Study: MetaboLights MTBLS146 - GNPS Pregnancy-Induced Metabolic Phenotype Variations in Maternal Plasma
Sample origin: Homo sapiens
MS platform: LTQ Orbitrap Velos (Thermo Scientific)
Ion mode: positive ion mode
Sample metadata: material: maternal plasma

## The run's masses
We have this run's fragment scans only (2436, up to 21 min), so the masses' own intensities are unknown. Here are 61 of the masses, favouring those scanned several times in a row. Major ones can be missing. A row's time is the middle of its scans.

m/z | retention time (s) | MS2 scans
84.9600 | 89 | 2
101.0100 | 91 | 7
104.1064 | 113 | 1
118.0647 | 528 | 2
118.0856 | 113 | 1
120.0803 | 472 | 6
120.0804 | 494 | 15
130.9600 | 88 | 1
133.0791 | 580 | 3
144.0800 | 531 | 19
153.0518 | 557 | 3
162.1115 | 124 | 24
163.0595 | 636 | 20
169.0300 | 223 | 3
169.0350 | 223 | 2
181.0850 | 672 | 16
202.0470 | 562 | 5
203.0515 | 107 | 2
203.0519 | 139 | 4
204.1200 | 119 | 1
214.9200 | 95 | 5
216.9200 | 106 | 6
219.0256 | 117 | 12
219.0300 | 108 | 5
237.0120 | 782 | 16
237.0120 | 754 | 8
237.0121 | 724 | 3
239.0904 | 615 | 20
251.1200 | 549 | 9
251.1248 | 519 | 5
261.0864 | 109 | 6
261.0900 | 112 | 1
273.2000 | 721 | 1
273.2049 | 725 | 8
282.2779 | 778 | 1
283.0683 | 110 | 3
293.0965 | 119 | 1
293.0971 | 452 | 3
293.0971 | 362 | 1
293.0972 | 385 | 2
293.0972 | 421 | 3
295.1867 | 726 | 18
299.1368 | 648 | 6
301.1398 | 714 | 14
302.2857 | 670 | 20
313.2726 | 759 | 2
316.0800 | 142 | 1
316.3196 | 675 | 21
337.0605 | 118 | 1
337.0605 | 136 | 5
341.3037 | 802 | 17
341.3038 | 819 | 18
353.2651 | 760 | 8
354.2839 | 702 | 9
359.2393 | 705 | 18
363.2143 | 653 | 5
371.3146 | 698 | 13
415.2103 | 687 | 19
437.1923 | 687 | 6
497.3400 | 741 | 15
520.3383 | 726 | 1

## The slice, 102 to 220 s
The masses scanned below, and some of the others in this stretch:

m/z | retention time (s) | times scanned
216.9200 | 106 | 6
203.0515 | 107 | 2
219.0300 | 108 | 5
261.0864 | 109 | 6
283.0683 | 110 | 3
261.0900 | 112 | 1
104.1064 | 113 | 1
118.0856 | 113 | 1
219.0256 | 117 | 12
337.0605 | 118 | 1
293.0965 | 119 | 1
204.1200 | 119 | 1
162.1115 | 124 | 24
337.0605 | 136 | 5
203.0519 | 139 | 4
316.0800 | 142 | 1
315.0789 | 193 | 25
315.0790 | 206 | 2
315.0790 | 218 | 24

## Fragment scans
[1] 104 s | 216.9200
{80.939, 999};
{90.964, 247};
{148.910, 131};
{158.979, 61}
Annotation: Likely inorganic or metal-containing ion. Confidence 0.65.

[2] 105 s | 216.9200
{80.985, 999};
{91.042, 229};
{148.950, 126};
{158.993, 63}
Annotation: Likely inorganic or metal-containing ion. Confidence 0.65.

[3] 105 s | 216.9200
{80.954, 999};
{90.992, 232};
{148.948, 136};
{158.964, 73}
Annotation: Likely inorganic or metal-containing ion. Confidence 0.80.

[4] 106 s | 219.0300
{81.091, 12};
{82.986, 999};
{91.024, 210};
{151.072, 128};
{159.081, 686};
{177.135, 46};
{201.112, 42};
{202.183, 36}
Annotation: Likely inorganic or metal-containing ion. This scan alone may not settle the call. Confidence 0.78.

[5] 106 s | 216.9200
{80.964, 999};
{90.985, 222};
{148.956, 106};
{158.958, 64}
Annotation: Likely inorganic or metal-containing ion. This scan alone may not settle the call. Confidence 0.78.

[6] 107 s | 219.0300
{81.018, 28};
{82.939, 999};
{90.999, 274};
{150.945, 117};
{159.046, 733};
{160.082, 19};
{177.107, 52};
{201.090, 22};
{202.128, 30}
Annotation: Likely inorganic or metal-containing ion. This scan alone may not settle the call. Confidence 0.78.

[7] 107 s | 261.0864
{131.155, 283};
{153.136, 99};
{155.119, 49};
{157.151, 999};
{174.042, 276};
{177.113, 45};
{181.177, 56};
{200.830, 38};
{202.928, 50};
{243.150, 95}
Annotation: The ion is C8H18N2NaO4S+. This scan alone may not settle the call. Much of the strong signal is not assigned to this ion.

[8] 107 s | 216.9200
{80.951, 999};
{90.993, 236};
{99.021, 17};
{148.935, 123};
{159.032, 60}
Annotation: Likely inorganic or metal-containing ion. This scan alone may not settle the call. Confidence 0.78.

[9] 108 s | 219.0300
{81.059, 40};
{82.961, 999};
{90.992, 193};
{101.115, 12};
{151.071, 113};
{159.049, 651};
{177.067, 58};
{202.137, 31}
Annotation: Likely inorganic or metal-containing ion. This scan alone may not settle the call. Confidence 0.78.

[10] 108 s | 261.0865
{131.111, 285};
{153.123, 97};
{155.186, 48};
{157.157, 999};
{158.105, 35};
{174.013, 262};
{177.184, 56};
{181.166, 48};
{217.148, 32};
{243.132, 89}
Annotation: The ion is C8H18N2NaO4S+. This scan alone may not settle the call. Much of the strong signal is not assigned to this ion.

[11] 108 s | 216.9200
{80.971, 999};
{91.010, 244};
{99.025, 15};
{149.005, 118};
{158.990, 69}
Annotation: Likely inorganic or metal-containing ion. Confidence 0.80.

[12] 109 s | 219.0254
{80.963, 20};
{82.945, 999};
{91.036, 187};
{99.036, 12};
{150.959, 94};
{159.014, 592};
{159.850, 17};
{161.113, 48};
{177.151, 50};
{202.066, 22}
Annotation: Likely inorganic or metal-containing ion. This scan alone may not settle the call. Confidence 0.77.

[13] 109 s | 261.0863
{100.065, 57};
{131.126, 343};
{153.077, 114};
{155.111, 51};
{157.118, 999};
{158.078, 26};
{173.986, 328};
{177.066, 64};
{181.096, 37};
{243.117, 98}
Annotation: The ion is C8H18N2NaO4S+. This scan alone may not settle the call.

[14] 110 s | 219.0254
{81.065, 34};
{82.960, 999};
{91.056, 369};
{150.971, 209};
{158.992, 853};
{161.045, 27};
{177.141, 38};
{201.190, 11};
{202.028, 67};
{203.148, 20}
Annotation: Likely inorganic or metal-containing ion. This scan alone may not settle the call. Confidence 0.78.

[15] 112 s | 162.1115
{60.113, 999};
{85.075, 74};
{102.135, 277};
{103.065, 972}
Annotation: Best ion formula, uncertain: C7H16NO3+. This scan alone may not settle the call. Much of the strong signal is not assigned to this ion.

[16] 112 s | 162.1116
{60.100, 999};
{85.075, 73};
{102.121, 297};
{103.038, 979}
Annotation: Best ion formula, uncertain: C7H16NO3+. This scan alone may not settle the call. Much of the strong signal is not assigned to this ion.

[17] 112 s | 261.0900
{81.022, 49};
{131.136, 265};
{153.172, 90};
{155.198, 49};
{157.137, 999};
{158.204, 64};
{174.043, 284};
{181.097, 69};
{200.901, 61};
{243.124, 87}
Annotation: Best ion formula, uncertain: C8H18N2NaO4S+. This scan alone may not settle the call. Much of the strong signal is not assigned to this ion.

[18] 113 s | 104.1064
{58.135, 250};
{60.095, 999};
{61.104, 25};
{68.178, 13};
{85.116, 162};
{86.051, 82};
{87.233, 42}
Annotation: Best ion formula, uncertain: C5H14NO+.

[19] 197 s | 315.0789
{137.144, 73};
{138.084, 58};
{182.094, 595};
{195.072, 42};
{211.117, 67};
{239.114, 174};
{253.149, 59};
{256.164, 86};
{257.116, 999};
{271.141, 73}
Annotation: Best ion formula, uncertain: C10H16N2NaO8+. This scan alone may not settle the call. Much of the strong signal is not assigned to this ion.

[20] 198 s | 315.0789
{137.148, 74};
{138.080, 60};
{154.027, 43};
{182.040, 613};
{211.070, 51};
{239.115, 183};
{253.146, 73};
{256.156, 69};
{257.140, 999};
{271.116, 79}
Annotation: Best ion formula, uncertain: C10H16N2NaO8+. This scan alone may not settle the call. Much of the strong signal is not assigned to this ion.

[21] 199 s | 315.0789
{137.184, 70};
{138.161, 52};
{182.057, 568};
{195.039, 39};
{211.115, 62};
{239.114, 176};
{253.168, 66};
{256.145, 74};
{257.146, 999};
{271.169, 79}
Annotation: The ion is C10H16N2NaO8+. This scan alone may not settle the call. Much of the strong signal is not assigned to this ion.

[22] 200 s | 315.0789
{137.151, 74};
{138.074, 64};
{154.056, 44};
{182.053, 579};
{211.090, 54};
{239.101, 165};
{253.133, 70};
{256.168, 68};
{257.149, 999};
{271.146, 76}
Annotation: The ion is C10H16N2NaO8+. This scan alone may not settle the call. Much of the strong signal is not assigned to this ion.

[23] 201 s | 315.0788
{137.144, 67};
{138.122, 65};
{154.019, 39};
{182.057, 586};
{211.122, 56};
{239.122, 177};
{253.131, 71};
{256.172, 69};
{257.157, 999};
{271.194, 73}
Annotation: The ion is C10H16N2NaO8+. This scan alone may not settle the call. Much of the strong signal is not assigned to this ion.

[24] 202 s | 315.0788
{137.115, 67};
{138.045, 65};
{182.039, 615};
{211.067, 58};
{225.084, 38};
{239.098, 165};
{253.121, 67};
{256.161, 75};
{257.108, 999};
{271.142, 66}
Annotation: Best ion formula, uncertain: C10H16N2NaO8+. This scan alone may not settle the call. Much of the strong signal is not assigned to this ion.

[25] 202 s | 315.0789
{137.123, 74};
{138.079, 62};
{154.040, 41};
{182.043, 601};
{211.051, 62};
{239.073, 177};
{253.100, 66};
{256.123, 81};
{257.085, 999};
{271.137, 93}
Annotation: [M+Na]+ of C10H16N2O8; best candidate, uncertain: EDTA, O=C(O)CN(CCN(CC(=O)O)CC(=O)O)CC(=O)O. This scan alone may not settle the call. Confidence 0.68.
Structure candidates for C10H16N2O8 [M+Na]+, most likely first: EDTA, O=C(O)CN(CCN(CC(=O)O)CC(=O)O)CC(=O)O 0.68; other 0.32
Fragment ions: 182.043: C6H9NNaO4+ (loss of C4H7NO4)

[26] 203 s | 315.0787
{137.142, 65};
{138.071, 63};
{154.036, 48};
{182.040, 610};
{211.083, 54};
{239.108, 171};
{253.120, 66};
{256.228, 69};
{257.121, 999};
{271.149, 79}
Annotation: Best ion formula, uncertain: C10H16N2NaO8+. This scan alone may not settle the call. Much of the strong signal is not assigned to this ion.

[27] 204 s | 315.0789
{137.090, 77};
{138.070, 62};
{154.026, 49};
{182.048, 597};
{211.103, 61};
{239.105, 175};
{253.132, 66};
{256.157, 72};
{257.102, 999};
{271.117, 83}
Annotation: Best ion formula, uncertain: C10H16N2NaO8+. This scan alone may not settle the call. Much of the strong signal is not assigned to this ion.

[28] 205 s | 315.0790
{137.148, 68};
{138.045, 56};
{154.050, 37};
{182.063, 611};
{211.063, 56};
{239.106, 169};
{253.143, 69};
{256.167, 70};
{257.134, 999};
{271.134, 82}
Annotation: Best ion formula, uncertain: C10H16N2NaO8+. This scan alone may not settle the call. Much of the strong signal is not assigned to this ion.

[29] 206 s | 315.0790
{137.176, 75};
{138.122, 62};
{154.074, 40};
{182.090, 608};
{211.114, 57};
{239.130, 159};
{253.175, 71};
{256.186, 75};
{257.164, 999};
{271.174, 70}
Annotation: Best ion formula, uncertain: C10H16N2NaO8+. This scan alone may not settle the call. Much of the strong signal is not assigned to this ion.

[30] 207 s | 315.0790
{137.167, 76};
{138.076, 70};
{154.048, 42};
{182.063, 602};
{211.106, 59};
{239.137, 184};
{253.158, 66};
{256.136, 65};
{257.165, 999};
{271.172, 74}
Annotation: Best ion formula, uncertain: C10H16N2NaO8+. This scan alone may not settle the call. Much of the strong signal is not assigned to this ion.

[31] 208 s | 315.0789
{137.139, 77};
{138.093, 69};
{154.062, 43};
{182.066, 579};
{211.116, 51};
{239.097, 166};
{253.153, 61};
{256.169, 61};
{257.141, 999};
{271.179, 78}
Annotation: Best ion formula, uncertain: C10H16N2NaO8+. This scan alone may not settle the call. Much of the strong signal is not assigned to this ion.

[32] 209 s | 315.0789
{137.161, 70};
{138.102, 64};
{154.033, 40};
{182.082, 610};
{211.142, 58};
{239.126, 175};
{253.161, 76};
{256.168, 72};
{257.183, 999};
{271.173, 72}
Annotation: The ion is C10H16N2NaO8+. This scan alone may not settle the call. Much of the strong signal is not assigned to this ion.

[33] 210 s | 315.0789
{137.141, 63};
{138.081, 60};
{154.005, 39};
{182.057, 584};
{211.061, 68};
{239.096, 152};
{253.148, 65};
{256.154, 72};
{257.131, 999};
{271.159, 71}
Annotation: Best ion formula, uncertain: C10H16N2NaO8+. This scan alone may not settle the call. Much of the strong signal is not assigned to this ion.

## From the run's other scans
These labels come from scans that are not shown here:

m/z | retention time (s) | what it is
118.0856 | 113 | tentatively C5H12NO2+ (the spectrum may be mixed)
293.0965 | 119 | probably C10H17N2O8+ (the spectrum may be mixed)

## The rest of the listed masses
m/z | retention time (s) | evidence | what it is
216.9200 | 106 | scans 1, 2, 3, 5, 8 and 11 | probably an inorganic or metal-containing ion
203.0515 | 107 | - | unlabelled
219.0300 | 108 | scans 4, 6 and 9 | probably an inorganic or metal-containing ion
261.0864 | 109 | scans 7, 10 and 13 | probably C8H18N2NaO4S+ (the spectrum may be mixed)
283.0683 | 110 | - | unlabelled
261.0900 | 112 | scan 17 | tentatively C8H18N2NaO4S+ (the spectrum may be mixed)
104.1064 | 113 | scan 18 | tentatively C5H14NO+
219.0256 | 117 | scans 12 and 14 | probably an inorganic or metal-containing ion
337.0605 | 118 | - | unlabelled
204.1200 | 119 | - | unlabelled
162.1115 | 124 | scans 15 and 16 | tentatively C7H16NO3+ (the spectrum may be mixed)
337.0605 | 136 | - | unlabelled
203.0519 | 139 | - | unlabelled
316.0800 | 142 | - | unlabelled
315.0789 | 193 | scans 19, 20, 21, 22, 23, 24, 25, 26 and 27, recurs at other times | tentatively EDTA, C10H16N2O8 [M+Na]+, usually a lab contaminant (perhaps background, or a peak's tail)
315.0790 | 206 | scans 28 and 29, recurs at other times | tentatively C10H16N2NaO8+ (the spectrum may be mixed) (perhaps background, or a peak's tail)
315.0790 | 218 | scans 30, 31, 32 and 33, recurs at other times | tentatively C10H16N2NaO8+ (the spectrum may be mixed) (perhaps background, or a peak's tail)